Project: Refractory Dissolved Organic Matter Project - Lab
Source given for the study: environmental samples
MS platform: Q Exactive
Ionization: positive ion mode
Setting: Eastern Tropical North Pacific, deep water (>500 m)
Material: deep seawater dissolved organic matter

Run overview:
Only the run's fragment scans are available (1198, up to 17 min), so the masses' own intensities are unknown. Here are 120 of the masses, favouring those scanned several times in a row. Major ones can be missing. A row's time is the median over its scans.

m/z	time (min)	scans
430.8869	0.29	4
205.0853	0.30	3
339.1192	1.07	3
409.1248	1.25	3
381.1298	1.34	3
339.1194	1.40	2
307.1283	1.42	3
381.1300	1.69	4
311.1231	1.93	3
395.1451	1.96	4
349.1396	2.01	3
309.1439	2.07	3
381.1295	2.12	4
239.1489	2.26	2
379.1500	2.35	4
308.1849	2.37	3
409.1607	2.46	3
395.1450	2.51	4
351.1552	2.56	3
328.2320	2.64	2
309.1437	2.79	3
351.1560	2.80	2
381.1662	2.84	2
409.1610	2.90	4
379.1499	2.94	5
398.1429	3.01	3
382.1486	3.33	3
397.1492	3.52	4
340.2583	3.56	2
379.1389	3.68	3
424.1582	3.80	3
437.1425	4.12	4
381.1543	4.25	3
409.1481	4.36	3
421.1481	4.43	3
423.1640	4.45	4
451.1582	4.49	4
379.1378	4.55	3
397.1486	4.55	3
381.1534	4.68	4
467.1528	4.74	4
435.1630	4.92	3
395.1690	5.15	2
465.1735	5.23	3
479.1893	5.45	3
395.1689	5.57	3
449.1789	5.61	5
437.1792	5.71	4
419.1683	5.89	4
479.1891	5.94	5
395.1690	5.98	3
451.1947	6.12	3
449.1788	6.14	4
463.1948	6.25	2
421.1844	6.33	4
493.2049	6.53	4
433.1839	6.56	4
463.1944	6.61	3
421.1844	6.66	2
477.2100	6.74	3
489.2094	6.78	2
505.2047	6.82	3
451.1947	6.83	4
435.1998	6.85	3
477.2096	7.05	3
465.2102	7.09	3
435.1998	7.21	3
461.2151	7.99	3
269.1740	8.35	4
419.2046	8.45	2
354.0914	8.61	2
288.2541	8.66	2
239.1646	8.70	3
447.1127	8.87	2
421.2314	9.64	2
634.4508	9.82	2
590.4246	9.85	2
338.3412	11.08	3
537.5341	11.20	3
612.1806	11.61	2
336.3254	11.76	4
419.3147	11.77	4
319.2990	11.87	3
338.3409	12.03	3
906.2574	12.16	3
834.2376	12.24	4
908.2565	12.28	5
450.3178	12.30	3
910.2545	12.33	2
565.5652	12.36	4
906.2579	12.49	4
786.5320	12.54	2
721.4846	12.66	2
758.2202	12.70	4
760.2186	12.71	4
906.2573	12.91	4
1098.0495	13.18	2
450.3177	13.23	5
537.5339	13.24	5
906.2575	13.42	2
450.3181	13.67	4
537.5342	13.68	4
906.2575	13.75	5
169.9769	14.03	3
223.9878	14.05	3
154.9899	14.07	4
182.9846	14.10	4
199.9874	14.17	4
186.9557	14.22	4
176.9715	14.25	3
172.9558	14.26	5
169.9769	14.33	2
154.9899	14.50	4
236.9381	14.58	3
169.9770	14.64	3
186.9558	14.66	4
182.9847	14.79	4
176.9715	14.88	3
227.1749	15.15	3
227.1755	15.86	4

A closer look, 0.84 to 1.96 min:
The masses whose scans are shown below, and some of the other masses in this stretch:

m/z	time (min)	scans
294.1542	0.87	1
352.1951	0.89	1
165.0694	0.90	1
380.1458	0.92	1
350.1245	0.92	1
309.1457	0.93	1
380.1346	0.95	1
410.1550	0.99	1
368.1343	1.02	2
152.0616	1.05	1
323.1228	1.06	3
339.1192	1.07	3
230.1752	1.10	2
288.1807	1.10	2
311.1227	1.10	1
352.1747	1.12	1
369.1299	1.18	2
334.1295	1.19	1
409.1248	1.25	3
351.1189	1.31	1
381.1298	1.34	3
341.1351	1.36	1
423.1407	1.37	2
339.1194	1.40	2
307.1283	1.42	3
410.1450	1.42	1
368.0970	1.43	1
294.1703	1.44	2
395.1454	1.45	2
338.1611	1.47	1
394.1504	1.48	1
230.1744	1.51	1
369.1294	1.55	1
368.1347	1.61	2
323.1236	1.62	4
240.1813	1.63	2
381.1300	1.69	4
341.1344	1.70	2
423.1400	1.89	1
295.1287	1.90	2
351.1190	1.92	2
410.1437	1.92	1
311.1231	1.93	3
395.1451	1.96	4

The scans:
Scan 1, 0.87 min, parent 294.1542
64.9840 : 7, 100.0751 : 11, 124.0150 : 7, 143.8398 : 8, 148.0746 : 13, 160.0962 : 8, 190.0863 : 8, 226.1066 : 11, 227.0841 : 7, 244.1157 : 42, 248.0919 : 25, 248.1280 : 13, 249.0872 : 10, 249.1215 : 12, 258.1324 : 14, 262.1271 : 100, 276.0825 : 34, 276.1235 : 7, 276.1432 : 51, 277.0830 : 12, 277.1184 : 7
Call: Ion C12H24NO7+, likely [M+H]+ of C12H23NO7; structure open. A better scan would help confirm this. Confidence 0.81.
Peaks: 100.0751: C5H10NO+; 148.0746: C9H10NO+; 160.0962: C7H14NO3+; 190.0863: C11H12NO2+; 226.1066: C11H16NO4+; 258.1324: C12H20NO5+; 262.1271: C11H20NO6+; 276.1432: C12H22NO6+
Ranked candidates for C12H23NO7 [M+H]+: COC1OC(C)C(NC(=O)C(O)CCO)C(O)C1OC, p=0.07; COC1OC(CO)C(O)C(O)C1CC1NCC(O)C1O, p=0.06; other, p=0.87

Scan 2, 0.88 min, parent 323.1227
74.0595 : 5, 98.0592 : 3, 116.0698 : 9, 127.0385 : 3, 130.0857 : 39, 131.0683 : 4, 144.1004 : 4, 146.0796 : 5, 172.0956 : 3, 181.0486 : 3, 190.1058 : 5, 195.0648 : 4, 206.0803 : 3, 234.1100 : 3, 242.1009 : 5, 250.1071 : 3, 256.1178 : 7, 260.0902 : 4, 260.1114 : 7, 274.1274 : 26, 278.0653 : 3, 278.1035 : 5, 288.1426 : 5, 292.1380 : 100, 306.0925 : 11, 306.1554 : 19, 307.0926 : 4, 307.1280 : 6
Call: Ion formula C15H19N2O6+; adduct and structure open. A better scan would help confirm this. Some main peaks are unassigned, so the spectrum may be mixed.

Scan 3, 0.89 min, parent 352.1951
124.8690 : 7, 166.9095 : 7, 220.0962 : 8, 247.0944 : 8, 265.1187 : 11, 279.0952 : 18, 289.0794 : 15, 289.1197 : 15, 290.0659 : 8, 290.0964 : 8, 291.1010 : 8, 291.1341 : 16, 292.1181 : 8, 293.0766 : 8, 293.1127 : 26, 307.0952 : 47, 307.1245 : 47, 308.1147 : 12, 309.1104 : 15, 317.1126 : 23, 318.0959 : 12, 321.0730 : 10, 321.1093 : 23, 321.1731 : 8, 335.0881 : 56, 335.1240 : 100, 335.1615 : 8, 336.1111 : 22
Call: Ion formula probably C15H30NO8+. The call may need more than this one scan. Some main peaks are unassigned, so the spectrum may be mixed.

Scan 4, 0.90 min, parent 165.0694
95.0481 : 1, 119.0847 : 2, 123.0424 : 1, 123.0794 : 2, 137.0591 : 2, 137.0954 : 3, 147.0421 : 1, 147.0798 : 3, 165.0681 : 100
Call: Unassigned.

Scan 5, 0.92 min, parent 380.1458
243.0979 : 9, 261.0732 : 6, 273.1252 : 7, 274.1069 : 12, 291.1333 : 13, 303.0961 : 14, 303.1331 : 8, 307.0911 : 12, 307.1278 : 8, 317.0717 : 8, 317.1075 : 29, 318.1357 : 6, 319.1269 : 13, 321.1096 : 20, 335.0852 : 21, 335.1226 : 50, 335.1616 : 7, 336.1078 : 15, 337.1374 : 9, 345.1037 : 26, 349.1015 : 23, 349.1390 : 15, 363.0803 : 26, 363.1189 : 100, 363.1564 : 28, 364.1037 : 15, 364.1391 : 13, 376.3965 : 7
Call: Mass differences fit NH3 to 363.1189, CH3NO to 335.1226.

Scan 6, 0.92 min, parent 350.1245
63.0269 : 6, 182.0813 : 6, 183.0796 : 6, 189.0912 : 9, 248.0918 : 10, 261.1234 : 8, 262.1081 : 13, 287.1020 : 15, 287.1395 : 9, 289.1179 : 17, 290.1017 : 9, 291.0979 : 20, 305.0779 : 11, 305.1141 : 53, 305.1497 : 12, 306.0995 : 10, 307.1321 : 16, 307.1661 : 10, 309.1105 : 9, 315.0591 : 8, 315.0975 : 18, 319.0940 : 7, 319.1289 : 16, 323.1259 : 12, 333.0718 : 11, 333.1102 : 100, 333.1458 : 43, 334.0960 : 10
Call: Likely metal adduct ion. Confidence 0.58.

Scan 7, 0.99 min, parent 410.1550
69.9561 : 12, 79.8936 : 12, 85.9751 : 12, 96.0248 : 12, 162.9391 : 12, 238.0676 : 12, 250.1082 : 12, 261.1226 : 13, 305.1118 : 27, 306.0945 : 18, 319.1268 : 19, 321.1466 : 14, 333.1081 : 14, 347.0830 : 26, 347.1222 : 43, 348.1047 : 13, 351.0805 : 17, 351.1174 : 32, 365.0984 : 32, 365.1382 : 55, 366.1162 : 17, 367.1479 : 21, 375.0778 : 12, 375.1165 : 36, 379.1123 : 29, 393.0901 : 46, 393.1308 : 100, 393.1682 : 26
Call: Mass differences fit CH5N to 379.1123, H2O + NH3 to 375.1165, HNCO to 367.1479, C3H9N to 351.0805.

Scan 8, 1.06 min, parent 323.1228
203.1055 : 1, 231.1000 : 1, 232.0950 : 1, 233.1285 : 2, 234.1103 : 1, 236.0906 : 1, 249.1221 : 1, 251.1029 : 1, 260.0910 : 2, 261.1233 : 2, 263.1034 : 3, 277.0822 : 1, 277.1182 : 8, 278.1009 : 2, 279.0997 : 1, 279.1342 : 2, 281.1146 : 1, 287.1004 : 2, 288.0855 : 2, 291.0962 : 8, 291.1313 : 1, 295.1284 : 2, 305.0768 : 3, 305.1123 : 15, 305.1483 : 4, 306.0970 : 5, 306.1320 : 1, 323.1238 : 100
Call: Ion formula C15H19N2O6+; adduct and structure open. Confidence 0.99.
Peaks: 203.1055: C13H15O2+; 231.1000: C14H15O3+; 232.0950: C13H14NO3+; 236.0906: C12H14NO4+; 249.1221: C13H17N2O3+; 260.0910: C14H14NO4+; 261.1233: C14H17N2O3+; 277.1182: C14H17N2O4+; 278.1009: C14H16NO5+; 287.1004: C15H15N2O4+; 288.0855: C15H14NO5+; 291.0962: C14H15N2O5+; 295.1284: C14H19N2O5+; 305.1123: C15H17N2O5+; 306.0970: C15H16NO6+; 323.1238: C15H19N2O6+ (precursor)

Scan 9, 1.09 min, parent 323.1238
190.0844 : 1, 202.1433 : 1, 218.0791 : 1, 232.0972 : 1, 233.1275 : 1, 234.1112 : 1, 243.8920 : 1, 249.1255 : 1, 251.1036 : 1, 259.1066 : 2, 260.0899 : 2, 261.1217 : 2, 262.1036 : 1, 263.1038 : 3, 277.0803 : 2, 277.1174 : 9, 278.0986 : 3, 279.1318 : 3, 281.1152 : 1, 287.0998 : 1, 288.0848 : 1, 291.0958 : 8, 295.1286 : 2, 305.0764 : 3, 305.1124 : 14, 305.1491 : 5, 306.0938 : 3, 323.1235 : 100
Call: Ion formula C15H19N2O6+; adduct and structure open. Confidence 0.99.
Peaks: 233.1275: C13H17N2O2+; 234.1112: C13H16NO3+; 259.1066: C14H15N2O3+; 260.0899: C14H14NO4+; 261.1217: C14H17N2O3+; 277.0803: C13H13N2O5+; 277.1174: C14H17N2O4+; 279.1318: C14H19N2O4+; 288.0848: C15H14NO5+; 291.0958: C14H15N2O5+; 295.1286: C14H19N2O5+; 305.1124: C15H17N2O5+; 323.1235: C15H19N2O6+ (precursor)

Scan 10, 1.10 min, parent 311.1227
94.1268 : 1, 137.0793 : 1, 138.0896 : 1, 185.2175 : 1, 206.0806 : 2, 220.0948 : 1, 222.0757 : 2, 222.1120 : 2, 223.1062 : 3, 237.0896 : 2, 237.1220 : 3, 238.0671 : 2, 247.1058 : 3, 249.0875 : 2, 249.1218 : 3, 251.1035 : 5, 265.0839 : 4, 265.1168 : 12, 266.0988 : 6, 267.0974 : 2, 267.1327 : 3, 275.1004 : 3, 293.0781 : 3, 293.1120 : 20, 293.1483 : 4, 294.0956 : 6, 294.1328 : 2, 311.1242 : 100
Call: Ion C14H19N2O6+, likely [M+H]+ of C14H18N2O6; structure open. Confidence 0.75.
Peaks: 137.0793: C5H13O4+; 206.0806: C11H12NO3+; 222.0757: C11H12NO4+; 222.1120: C12H16NO3+; 223.1062: C11H15N2O3+; 237.1220: C12H17N2O3+; 247.1058: C13H15N2O3+; 249.1218: C13H17N2O3+; 265.1168: C13H17N2O4+; 267.0974: C12H15N2O5+; 267.1327: C13H19N2O4+; 275.1004: C14H15N2O4+; 293.1120: C14H17N2O5+; 294.0956: C14H16NO6+; 311.1242: C14H19N2O6+ (precursor)

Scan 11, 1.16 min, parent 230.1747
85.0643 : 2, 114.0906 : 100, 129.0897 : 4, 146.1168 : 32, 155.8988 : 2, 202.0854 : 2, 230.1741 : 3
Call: Ion C12H24NO3+, likely [M+H]+ of C12H23NO3; structure open. Confidence 0.95. Class: Fatty Acyls.
Peaks: 114.0906: C6H12NO+; 146.1168: C7H16NO2+; 230.1741: C12H24NO3+ (precursor)
Ranked candidates for C12H23NO3 [M+H]+: methyl 6-(pentanoylamino)hexanoate, CCCCC(=O)NCCCCCC(=O)OC, p=0.20; 6-(hexanoylamino)hexanoic acid, CCCCCC(=O)NCCCCCC(=O)O, p=0.10; methyl 6-(3-methylbutanoylamino)hexanoate, COC(=O)CCCCCNC(=O)CC(C)C, p=0.09; other, p=0.61

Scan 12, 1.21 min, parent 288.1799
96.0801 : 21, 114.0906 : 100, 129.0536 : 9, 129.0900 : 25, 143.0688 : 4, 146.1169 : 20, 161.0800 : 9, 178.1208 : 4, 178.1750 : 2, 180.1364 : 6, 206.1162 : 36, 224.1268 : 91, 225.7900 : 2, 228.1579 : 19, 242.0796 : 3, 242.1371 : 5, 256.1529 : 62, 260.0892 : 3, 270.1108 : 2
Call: Ion C14H26NO5+, likely [M+H]+ of C14H25NO5; structure open. Confidence 0.99. Class: Fatty Acyls.
Peaks: 96.0801: C6H10N+; 114.0906: C6H12NO+; 129.0536: C6H9O3+; 129.0900: C7H13O2+; 143.0688: C7H11O3+; 146.1169: C7H16NO2+; 161.0800: C7H13O4+; 206.1162: C12H16NO2+; 224.1268: C12H18NO3+; 228.1579: C12H22NO3+; 242.1371: C12H20NO4+; 256.1529: C13H22NO4+
Ranked candidates for C14H25NO5 [M+H]+: COC(=O)CCCCCNC(=O)CCCCCC(=O)O (in silico), p=0.10; COC(=O)CCCCCNC(=O)CCCCC(=O)OC (in silico), p=0.05; other, p=0.85

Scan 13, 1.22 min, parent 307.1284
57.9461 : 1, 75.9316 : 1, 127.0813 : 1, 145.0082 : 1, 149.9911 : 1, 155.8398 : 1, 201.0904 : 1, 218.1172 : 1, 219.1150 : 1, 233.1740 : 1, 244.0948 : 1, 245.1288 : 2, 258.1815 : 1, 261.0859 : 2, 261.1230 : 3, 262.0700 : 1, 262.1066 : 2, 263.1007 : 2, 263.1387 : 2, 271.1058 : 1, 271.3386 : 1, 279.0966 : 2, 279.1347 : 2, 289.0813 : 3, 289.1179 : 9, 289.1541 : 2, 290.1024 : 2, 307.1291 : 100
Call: Ion formula C15H19N2O5+; adduct and structure open. Confidence 0.99.
Peaks: 201.0904: C13H13O2+; 218.1172: C13H16NO2+; 244.0948: C14H14NO3+; 261.0859: C13H13N2O4+; 261.1230: C14H17N2O3+; 262.0700: C13H12NO5+; 262.1066: C14H16NO4+; 263.1007: C13H15N2O4+; 263.1387: C14H19N2O3+; 271.1058: C15H15N2O3+; 279.0966: C13H15N2O5+; 289.1179: C15H17N2O4+; 307.1291: C15H19N2O5+ (precursor)

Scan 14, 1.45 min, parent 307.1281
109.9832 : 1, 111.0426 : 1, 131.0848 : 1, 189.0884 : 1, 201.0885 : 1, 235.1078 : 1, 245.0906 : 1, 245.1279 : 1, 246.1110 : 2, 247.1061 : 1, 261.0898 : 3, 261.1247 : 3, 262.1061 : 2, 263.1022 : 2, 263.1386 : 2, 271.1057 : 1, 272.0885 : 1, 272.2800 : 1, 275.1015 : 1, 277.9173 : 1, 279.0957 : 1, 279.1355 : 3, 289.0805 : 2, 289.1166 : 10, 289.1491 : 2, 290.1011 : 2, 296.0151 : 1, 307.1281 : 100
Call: Ion formula C15H19N2O5+; adduct and structure open. Confidence 0.99.
Peaks: 131.0848: C10H11+; 245.0906: C13H13N2O3+; 245.1279: C14H17N2O2+; 246.1110: C14H16NO3+; 247.1061: C13H15N2O3+; 262.1061: C14H16NO4+; 263.1022: C13H15N2O4+; 263.1386: C14H19N2O3+; 271.1057: C15H15N2O3+; 275.1015: C14H15N2O4+; 279.0957: C13H15N2O5+; 289.1166: C15H17N2O4+; 290.1011: C15H16NO5+; 307.1281: C15H19N2O5+ (precursor)

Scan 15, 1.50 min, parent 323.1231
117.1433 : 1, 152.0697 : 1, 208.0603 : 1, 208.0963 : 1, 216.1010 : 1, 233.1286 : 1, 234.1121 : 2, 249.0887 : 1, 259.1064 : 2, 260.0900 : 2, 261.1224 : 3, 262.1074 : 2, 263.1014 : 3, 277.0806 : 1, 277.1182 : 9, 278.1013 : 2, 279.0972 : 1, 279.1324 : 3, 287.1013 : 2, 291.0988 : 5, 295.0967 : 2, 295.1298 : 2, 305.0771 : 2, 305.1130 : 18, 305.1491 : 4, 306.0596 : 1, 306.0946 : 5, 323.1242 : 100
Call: Ion formula C15H19N2O6+; adduct and structure open. Confidence 0.99.
Peaks: 152.0697: C8H10NO2+; 208.0603: C10H10NO4+; 208.0963: C11H14NO3+; 216.1010: C13H14NO2+; 234.1121: C13H16NO3+; 259.1064: C14H15N2O3+; 260.0900: C14H14NO4+; 261.1224: C14H17N2O3+; 262.1074: C14H16NO4+; 263.1014: C13H15N2O4+; 277.0806: C13H13N2O5+; 277.1182: C14H17N2O4+; 278.1013: C14H16NO5+; 279.0972: C13H15N2O5+; 279.1324: C14H19N2O4+; 287.1013: C15H15N2O4+; 305.1130: C15H17N2O5+; 306.0946: C15H16NO6+; 323.1242: C15H19N2O6+ (precursor)

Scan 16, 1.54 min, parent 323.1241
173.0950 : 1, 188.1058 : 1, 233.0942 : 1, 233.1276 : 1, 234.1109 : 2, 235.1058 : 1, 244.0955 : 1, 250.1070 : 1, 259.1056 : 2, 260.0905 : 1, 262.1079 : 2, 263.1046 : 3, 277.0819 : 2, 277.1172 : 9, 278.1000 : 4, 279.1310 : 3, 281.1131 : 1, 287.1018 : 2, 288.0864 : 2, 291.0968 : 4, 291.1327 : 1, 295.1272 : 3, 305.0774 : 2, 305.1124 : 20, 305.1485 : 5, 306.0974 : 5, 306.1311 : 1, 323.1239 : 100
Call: Ion formula C15H19N2O6+; adduct and structure open. Confidence 0.99.
Peaks: 173.0950: C12H13O+; 188.1058: C12H14NO+; 233.1276: C13H17N2O2+; 234.1109: C13H16NO3+; 235.1058: C12H15N2O3+; 244.0955: C14H14NO3+; 250.1070: C13H16NO4+; 259.1056: C14H15N2O3+; 260.0905: C14H14NO4+; 277.0819: C13H13N2O5+; 277.1172: C14H17N2O4+; 278.1000: C14H16NO5+; 281.1131: C13H17N2O5+; 287.1018: C15H15N2O4+; 288.0864: C15H14NO5+; 291.0968: C14H15N2O5+; 295.1272: C14H19N2O5+; 305.1124: C15H17N2O5+; 323.1239: C15H19N2O6+ (precursor)

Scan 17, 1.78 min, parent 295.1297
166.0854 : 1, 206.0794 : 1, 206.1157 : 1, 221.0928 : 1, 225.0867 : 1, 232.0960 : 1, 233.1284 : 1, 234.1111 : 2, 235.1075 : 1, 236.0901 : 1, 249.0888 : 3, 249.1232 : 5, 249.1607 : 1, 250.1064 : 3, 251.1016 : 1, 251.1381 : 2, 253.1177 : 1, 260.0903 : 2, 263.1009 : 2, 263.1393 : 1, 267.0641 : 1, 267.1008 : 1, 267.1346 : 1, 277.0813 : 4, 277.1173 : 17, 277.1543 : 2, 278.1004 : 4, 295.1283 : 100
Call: Ion formula C14H19N2O5+; adduct and structure open. Confidence 0.95.
Peaks: 166.0854: C9H12NO2+; 206.0794: C11H12NO3+; 225.0867: C10H13N2O4+; 232.0960: C13H14NO3+; 233.1284: C13H17N2O2+; 234.1111: C13H16NO3+; 235.1075: C12H15N2O3+; 236.0901: C12H14NO4+; 249.1232: C13H17N2O3+; 250.1064: C13H16NO4+; 251.1016: C12H15N2O4+; 251.1381: C13H19N2O3+; 253.1177: C12H17N2O4+; 260.0903: C14H14NO4+; 263.1009: C13H15N2O4+; 277.1173: C14H17N2O4+; 278.1004: C14H16NO5+; 295.1283: C14H19N2O5+ (precursor)

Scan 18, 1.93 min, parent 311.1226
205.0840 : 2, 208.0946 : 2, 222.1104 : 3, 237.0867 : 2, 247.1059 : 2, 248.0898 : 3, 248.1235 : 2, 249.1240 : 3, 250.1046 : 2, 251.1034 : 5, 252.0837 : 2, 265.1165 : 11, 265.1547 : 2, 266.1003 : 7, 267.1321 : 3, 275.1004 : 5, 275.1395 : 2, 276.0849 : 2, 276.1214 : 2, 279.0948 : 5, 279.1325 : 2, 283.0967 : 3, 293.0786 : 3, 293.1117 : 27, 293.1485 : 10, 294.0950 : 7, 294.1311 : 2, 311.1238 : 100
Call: Ion C14H19N2O6+, likely [M+H]+ of C14H18N2O6; structure open. Confidence 0.78.
Peaks: 237.0867: C11H13N2O4+; 247.1059: C13H15N2O3+; 248.0898: C13H14NO4+; 265.1165: C13H17N2O4+; 266.1003: C13H16NO5+; 267.1321: C13H19N2O4+; 275.1004: C14H15N2O4+; 276.0849: C14H14NO5+; 293.1117: C14H17N2O5+; 294.0950: C14H16NO6+; 311.1238: C14H19N2O6+ (precursor)

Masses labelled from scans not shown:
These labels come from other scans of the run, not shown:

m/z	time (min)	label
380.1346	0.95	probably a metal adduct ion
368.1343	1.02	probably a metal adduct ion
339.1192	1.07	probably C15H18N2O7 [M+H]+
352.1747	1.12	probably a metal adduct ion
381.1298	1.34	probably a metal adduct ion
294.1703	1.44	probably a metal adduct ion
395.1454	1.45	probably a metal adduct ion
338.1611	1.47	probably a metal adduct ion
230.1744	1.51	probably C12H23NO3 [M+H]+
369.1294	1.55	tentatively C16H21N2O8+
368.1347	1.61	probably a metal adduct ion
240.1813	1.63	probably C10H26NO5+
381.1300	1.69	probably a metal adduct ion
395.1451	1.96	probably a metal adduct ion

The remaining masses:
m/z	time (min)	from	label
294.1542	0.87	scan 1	probably C12H23NO7 [M+H]+
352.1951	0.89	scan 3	tentatively C15H30NO8+ (the spectrum may be mixed)
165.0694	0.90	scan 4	unlabelled
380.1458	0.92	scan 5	unlabelled
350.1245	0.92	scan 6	probably a metal adduct ion
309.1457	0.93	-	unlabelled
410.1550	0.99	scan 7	unlabelled
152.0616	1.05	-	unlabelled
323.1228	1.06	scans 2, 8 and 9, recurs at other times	probably C15H19N2O6+ (the spectrum may be mixed) (perhaps background, or a peak's tail)
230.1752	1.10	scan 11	probably C12H23NO3 [M+H]+
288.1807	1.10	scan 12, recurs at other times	probably C14H25NO5 [M+H]+ (perhaps background, or a peak's tail)
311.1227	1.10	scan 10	probably C14H18N2O6 [M+H]+
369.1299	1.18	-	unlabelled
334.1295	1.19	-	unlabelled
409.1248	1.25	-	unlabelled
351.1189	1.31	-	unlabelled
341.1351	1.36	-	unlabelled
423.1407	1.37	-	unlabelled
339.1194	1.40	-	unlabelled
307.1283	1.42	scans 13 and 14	C15H19N2O5+
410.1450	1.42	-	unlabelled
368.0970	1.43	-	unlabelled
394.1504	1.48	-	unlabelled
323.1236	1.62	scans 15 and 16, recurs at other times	C15H19N2O6+ (perhaps background, or a peak's tail)
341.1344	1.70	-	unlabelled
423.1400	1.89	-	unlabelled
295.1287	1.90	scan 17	C14H19N2O5+
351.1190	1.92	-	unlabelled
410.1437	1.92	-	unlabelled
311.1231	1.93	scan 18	probably C14H18N2O6 [M+H]+